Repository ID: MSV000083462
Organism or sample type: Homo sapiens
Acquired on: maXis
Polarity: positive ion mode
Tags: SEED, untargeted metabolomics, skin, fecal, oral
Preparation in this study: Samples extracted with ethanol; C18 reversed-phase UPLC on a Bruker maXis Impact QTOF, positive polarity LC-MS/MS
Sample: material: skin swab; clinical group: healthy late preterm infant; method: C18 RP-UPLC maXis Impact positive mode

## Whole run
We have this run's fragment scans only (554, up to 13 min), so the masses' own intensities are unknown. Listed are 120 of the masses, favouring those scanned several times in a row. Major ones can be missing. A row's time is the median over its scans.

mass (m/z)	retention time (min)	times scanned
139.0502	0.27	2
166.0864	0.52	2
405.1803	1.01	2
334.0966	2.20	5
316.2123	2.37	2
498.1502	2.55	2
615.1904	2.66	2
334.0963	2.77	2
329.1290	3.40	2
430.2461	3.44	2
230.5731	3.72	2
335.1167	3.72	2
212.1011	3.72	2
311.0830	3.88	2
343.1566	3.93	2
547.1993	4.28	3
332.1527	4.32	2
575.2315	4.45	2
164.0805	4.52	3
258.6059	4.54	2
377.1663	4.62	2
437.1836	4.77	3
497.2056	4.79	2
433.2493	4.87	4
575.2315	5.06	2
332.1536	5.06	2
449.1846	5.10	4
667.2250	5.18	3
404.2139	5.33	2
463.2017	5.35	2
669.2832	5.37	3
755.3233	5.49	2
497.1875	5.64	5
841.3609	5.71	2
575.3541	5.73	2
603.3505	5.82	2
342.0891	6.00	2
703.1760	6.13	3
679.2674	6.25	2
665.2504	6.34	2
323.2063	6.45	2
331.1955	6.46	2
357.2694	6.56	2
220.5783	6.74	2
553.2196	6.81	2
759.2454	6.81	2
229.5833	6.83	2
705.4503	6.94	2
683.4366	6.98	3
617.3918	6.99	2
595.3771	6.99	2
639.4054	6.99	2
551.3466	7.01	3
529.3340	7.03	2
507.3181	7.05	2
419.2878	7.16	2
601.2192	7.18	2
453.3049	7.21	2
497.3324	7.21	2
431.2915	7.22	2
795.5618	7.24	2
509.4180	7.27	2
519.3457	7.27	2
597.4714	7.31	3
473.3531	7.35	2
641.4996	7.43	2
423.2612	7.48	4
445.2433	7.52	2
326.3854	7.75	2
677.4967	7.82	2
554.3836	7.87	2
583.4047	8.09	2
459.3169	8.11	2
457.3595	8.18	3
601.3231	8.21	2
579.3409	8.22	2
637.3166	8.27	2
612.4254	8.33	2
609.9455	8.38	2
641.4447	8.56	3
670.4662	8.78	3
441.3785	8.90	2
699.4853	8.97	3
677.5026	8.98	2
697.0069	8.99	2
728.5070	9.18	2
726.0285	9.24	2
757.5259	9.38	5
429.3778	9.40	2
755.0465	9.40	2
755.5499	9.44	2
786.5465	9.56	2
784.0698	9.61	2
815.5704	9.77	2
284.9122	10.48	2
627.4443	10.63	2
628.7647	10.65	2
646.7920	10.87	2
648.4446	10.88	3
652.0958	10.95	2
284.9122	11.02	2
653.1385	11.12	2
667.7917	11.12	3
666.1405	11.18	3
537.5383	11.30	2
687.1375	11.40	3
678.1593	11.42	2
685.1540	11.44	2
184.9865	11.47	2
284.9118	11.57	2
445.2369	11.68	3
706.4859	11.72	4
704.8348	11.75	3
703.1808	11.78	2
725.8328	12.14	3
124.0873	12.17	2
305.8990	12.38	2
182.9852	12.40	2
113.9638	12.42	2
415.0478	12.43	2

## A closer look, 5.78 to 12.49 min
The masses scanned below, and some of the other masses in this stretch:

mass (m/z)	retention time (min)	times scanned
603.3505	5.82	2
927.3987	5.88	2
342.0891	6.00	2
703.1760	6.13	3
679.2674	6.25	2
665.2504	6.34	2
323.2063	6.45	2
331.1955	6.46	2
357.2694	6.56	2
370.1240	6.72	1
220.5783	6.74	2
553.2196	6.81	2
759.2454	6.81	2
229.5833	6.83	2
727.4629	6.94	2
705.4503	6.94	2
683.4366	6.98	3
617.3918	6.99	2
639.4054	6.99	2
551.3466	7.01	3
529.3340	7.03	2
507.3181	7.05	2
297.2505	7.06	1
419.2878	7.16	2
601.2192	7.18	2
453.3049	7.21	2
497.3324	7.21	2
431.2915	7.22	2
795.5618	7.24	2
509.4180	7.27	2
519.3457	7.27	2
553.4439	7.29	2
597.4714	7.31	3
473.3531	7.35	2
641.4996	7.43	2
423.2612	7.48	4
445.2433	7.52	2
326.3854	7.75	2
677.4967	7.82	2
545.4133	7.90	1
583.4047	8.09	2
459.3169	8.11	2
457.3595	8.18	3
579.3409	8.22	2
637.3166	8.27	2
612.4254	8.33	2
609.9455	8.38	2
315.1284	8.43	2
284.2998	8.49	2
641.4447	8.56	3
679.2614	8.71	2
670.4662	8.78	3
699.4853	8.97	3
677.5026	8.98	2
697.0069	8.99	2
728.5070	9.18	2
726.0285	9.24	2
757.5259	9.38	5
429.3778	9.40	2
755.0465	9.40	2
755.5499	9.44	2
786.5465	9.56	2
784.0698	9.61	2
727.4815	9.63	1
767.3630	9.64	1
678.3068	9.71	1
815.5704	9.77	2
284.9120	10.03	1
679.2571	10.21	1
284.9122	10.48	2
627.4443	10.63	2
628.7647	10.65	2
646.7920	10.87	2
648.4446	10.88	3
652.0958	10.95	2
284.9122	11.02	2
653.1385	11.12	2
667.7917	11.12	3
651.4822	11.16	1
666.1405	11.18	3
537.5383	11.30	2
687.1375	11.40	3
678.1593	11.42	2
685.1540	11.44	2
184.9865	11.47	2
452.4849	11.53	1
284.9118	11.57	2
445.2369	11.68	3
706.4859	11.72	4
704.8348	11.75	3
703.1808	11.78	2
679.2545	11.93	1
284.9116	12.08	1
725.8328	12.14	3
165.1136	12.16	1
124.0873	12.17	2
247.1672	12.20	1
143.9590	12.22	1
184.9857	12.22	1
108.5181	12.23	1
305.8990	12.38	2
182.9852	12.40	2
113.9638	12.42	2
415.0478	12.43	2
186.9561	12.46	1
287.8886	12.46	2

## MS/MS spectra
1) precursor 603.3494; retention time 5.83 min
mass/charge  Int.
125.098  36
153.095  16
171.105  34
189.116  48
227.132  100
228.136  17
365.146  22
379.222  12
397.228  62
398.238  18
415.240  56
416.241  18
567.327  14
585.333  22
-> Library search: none. Formula: undetermined. Mass differences fit 2 H2O to 567.327.

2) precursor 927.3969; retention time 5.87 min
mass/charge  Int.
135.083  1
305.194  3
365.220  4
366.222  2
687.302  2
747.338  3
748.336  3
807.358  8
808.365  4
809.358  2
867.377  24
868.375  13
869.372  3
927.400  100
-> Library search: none. Formula: undetermined. Mass differences fit C2H4O2 to 867.377, C6H12O6 to 747.338.

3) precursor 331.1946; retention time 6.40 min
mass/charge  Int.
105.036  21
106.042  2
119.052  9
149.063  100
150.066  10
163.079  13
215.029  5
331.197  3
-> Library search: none. Candidate ion formulas, none certain: C17H31O4S+, score 0.22.

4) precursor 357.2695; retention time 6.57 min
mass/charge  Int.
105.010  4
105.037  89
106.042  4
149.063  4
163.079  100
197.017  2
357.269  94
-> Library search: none. Candidate ion formulas, none certain: C18H37N4OS+, score 0.33.

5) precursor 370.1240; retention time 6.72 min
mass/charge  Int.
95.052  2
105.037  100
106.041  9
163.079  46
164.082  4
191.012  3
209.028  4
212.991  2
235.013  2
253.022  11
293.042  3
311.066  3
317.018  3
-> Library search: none. Formula: undetermined.

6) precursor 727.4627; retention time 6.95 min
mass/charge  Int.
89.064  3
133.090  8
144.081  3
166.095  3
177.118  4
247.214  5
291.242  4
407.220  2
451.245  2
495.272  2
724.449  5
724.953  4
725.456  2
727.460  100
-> Best ion formula, uncertain: C37H68NaO12+. This ion alone may not settle the call.

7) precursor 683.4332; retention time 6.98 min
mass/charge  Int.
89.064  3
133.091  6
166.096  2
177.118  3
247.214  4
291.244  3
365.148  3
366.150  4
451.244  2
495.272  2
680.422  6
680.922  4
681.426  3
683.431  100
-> Best ion formula, uncertain: C35H64NaO11+. This scan alone may not settle the call.

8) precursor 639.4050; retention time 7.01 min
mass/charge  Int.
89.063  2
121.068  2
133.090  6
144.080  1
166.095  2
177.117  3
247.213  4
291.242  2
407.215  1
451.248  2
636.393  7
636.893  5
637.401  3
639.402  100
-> Best ion formula, uncertain: C33H60NaO10+. This scan alone may not settle the call.

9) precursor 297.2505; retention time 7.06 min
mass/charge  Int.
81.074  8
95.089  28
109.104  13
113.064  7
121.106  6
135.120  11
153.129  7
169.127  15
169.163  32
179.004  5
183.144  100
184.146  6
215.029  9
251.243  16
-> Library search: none. Formula: undetermined. Mass differences fit CH2O2 to 251.243.

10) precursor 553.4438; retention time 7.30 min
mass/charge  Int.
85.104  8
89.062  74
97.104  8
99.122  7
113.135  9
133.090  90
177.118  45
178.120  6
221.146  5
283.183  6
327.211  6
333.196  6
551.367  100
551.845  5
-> Best ion formula, uncertain: C28H61N2O8+. This ion alone may not settle the call. Much of the strong signal is not assigned to this ion.

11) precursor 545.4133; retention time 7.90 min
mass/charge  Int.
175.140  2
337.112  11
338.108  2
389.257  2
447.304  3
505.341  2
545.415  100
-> Best ion formula, uncertain: C32H58NaO5+. This ion alone may not settle the call.

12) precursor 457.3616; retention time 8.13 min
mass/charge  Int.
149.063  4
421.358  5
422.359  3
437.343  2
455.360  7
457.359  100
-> Best ion formula, uncertain: C30H47O3+. The selected precursor is its M+2 isotope peak.

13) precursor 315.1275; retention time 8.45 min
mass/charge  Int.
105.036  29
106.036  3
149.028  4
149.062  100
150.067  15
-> [M+H]+ of C18H18O5; probably Diethylene glycol dibenzoate, O=C(OCCOCCOC(=O)c1ccccc1)c1ccccc1 or a near isomer.
Candidates for C18H18O5 [M+H]+, with the chance of each:
Diethylene glycol dibenzoate, O=C(OCCOCCOC(=O)c1ccccc1)c1ccccc1, p=42%
none of these, p=58%
Peak formulas, by exact mass:
m/z 149.062 C9H9O2+

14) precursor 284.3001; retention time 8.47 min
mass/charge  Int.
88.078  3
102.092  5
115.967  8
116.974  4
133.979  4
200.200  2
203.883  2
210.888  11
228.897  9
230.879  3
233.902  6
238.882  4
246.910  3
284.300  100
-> Reads as inorganic or metal-containing ion.

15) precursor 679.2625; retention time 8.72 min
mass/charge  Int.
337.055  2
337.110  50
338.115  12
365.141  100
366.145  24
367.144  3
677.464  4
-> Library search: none. Candidate ion formulas, none certain: C33H43O15+, score 0.28.

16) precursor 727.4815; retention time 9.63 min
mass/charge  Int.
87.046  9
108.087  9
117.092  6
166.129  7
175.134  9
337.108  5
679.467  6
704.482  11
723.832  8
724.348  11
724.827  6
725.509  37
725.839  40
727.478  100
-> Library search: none. Formula: undetermined. Fragments with one fitting formula: 87.046 C4H7O2+.

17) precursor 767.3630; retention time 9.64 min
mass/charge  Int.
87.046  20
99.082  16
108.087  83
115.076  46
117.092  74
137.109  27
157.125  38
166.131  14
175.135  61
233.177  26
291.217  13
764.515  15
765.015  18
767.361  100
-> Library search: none. Formula: undetermined. Fragments with one fitting formula: 137.109 C8H13N2+, 99.082 C6H11O+.

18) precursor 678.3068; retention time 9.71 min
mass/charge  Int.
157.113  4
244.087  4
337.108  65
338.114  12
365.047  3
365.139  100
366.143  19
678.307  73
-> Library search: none. Candidate ion formulas, none certain: C41H44NO8+, score 0.26.

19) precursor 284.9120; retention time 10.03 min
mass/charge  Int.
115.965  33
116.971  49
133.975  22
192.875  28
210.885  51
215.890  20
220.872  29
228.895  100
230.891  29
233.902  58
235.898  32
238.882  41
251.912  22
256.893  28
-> Reads as inorganic or metal-containing ion.

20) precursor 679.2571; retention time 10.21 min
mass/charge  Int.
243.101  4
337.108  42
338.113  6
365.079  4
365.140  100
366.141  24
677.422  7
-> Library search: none. Candidate ion formulas, none certain: C33H43O15+, score 0.24.

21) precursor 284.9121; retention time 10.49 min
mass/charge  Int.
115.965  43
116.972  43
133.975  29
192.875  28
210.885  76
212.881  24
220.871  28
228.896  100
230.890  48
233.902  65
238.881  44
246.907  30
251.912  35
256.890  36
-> Reads as inorganic or metal-containing ion.

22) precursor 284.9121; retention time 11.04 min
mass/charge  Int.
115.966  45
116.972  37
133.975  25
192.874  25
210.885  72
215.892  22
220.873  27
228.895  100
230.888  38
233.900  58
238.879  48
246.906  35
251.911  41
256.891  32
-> Reads as inorganic or metal-containing ion.

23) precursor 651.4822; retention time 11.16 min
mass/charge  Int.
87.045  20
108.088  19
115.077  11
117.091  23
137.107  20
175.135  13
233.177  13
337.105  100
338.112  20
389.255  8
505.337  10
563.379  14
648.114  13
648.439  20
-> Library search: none. Formula: undetermined. Fragments with one fitting formula: 115.077 C6H11O2+, 87.045 C4H7O2+.

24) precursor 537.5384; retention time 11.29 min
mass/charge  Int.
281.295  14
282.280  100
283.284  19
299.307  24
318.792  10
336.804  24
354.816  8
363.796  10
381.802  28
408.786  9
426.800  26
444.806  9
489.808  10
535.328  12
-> Tentatively N-[2-(hexadecanoylamino)ethyl]hexadecanamide, CCCCCCCCCCCCCCCC(=O)NCCNC(=O)CCCCCCCCCCCCCCC or a related isomer (C34H68N2O2, [M+H]+).
Peak formulas, by exact mass:
m/z 281.295 C18H37N2+
m/z 282.280 C18H36NO+
m/z 299.307 C18H39N2O+

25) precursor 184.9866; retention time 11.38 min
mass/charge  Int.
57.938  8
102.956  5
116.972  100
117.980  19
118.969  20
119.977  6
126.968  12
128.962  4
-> Reads as inorganic or metal-containing ion.

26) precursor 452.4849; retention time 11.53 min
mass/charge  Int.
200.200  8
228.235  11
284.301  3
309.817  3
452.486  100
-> Tentatively N-octadecyldodecanamide, CCCCCCCCCCCCCCCCCCNC(=O)CCCCCCCCCCC or a related isomer (C30H61NO, [M+H]+). This scan alone may not settle the call.
Peak formulas, by exact mass:
m/z 200.200 C12H26NO+
m/z 228.235 C14H30NO+
m/z 452.486 C30H62NO+ precursor

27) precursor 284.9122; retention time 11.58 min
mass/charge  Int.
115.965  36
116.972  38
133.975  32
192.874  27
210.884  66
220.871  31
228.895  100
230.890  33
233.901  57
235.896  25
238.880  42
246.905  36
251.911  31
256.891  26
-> Reads as inorganic or metal-containing ion.

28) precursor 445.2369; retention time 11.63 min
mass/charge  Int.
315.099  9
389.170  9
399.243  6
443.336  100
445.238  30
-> Best ion formula, uncertain: C20H39NaO7P+. This ion alone may not settle the call. Much of the strong signal is not assigned to this ion.

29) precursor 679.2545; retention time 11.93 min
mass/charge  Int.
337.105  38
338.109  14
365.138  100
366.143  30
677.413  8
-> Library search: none. Candidate ion formulas, none certain: C40H39O10+, score 0.09.

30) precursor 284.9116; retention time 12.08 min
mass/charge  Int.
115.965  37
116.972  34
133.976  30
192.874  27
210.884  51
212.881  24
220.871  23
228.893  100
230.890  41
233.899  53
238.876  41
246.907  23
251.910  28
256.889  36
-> Reads as inorganic or metal-containing ion.

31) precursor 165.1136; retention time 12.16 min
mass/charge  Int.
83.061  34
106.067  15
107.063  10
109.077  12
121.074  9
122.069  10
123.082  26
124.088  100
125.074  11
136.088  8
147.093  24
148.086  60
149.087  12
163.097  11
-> Best ion formula, uncertain: C8H13N4+. This scan alone may not settle the call.
Peak formulas, by exact mass:
m/z 83.061 C4H7N2+
m/z 109.077 C6H9N2+
m/z 124.088 C6H10N3+
m/z 136.088 C7H10N3+
m/z 148.086 C8H10N3+

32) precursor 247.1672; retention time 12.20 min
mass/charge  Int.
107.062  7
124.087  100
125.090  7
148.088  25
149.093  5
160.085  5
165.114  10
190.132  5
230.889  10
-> Best ion formula, uncertain: C12H19N6+.
Peak formulas, by exact mass:
m/z 107.062 C6H7N2+
m/z 124.087 C6H10N3+
m/z 148.088 C8H10N3+
m/z 165.114 C8H13N4+

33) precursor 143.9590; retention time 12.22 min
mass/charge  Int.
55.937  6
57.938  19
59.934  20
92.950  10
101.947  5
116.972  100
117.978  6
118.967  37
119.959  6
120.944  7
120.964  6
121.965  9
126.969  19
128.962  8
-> Reads as inorganic or metal-containing ion.

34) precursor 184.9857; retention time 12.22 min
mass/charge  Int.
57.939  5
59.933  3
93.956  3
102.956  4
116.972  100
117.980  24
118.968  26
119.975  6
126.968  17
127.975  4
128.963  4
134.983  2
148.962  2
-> Reads as inorganic or metal-containing ion.

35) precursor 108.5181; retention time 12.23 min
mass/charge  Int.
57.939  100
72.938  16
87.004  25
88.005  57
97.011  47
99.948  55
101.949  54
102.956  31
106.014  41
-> Reads as inorganic or metal-containing ion. This scan alone may not settle the call.

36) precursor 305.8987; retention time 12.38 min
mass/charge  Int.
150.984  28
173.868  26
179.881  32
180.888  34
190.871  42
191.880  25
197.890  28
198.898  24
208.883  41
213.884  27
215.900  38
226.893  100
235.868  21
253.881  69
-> Reads as inorganic or metal-containing ion.

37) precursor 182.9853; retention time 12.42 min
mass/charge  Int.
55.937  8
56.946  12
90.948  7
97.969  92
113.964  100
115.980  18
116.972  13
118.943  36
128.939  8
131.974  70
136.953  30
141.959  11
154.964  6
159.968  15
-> Reads as inorganic or metal-containing ion.

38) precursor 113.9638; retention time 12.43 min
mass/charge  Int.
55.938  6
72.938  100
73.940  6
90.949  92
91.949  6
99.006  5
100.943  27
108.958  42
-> Reads as inorganic or metal-containing ion.

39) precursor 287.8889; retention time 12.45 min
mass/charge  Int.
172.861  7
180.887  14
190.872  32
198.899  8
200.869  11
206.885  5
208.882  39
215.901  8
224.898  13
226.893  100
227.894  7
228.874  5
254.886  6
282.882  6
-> Reads as inorganic or metal-containing ion.

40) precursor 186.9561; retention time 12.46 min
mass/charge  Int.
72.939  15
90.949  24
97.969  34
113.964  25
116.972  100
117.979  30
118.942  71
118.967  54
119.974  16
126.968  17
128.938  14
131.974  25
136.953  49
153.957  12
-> Reads as inorganic or metal-containing ion.

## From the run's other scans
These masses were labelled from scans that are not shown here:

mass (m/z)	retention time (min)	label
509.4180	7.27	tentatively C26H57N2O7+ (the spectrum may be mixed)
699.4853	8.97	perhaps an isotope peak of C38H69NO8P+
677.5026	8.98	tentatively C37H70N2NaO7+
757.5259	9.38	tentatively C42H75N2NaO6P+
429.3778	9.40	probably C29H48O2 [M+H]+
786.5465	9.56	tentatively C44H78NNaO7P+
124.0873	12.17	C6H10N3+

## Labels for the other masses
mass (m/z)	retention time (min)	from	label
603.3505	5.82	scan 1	unlabelled
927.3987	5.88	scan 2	unlabelled
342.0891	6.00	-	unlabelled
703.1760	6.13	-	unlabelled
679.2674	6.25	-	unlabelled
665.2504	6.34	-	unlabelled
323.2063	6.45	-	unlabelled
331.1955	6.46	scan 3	unlabelled
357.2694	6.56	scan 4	unlabelled
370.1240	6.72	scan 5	unlabelled
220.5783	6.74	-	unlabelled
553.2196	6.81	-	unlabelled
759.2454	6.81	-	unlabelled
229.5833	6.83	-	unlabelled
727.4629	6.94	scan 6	tentatively C37H68NaO12+, in a PEG-type series, so probably a contaminant
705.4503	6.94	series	likely a PEG-type polymer or detergent, in a series 44.026 Da apart in neutral mass
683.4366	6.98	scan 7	tentatively C35H64NaO11+, in a PEG-type series, so probably a contaminant
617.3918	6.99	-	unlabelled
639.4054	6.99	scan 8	tentatively C33H60NaO10+, in a PEG-type series, so probably a contaminant
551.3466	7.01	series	likely a PEG-type polymer or detergent, in a series 44.026 Da apart in neutral mass
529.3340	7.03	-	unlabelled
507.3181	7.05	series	likely a PEG-type polymer or detergent, in a series 44.026 Da apart in neutral mass
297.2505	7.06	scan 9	unlabelled
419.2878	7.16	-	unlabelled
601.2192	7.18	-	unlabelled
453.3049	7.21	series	likely a PEG-type polymer or detergent, in a series 44.026 Da apart in neutral mass
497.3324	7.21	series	likely a PEG-type polymer or detergent, in a series 44.026 Da apart in neutral mass
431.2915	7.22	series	likely a PEG-type polymer or detergent, in a series 44.026 Da apart in neutral mass
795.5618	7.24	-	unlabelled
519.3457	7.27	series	likely a PEG-type polymer or detergent, in a series 44.026 Da apart in neutral mass
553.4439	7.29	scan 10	tentatively C28H61N2O8+ (the spectrum may be mixed)
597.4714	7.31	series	likely a PEG-type polymer or detergent, in a series 44.026 Da apart in neutral mass
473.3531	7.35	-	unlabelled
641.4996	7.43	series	likely a PEG-type polymer or detergent, in a series 44.026 Da apart in neutral mass
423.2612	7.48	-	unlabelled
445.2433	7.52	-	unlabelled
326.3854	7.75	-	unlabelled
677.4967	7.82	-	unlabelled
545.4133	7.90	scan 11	tentatively C32H58NaO5+
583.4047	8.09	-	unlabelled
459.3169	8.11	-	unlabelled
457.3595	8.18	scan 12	perhaps an isotope peak of C30H47O3+
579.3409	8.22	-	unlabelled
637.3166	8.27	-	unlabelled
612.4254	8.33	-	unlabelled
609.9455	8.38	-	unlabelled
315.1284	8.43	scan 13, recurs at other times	likely Diethylene glycol dibenzoate or an isomer, C18H18O5 [M+H]+, usually a lab contaminant (perhaps background, or a peak's tail)
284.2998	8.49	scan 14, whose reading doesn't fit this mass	unlabelled
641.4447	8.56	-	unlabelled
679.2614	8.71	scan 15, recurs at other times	unlabelled (perhaps background, or a peak's tail)
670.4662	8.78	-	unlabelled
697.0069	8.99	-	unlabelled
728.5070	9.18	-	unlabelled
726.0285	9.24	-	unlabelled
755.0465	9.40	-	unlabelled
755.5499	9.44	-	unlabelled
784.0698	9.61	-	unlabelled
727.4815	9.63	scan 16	unlabelled
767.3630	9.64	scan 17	unlabelled
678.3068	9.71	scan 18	unlabelled
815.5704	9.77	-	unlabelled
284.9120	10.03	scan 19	probably an inorganic or metal-containing ion
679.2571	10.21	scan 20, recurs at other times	unlabelled (perhaps background, or a peak's tail)
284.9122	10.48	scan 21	probably an inorganic or metal-containing ion
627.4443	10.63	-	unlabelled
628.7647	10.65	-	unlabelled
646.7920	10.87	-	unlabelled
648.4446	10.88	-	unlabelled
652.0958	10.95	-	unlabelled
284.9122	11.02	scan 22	probably an inorganic or metal-containing ion
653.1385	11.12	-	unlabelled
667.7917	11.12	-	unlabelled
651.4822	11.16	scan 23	unlabelled
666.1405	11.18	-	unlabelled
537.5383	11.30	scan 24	tentatively N-[2-(hexadecanoylamino)ethyl]hexadecanamide or an isomer, C34H68N2O2 [M+H]+, usually a lab contaminant
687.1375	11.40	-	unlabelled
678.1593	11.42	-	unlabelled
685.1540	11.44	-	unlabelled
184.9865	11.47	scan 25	probably an inorganic or metal-containing ion
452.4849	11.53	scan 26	tentatively N-octadecyldodecanamide or an isomer, C30H61NO [M+H]+, usually a lab contaminant
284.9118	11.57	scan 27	probably an inorganic or metal-containing ion
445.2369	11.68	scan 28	tentatively C20H39NaO7P+ (the spectrum may be mixed)
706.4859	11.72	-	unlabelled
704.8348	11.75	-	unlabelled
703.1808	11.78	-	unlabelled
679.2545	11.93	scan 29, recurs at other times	unlabelled (perhaps background, or a peak's tail)
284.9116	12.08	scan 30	probably an inorganic or metal-containing ion
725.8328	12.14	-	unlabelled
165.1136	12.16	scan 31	tentatively C8H13N4+
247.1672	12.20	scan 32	tentatively C12H19N6+
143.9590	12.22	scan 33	probably an inorganic or metal-containing ion
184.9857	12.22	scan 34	probably an inorganic or metal-containing ion
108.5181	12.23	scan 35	probably an inorganic or metal-containing ion
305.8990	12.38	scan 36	probably an inorganic or metal-containing ion
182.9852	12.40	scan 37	probably an inorganic or metal-containing ion
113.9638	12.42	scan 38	probably an inorganic or metal-containing ion
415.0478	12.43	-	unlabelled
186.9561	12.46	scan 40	probably an inorganic or metal-containing ion
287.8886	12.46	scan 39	probably an inorganic or metal-containing ion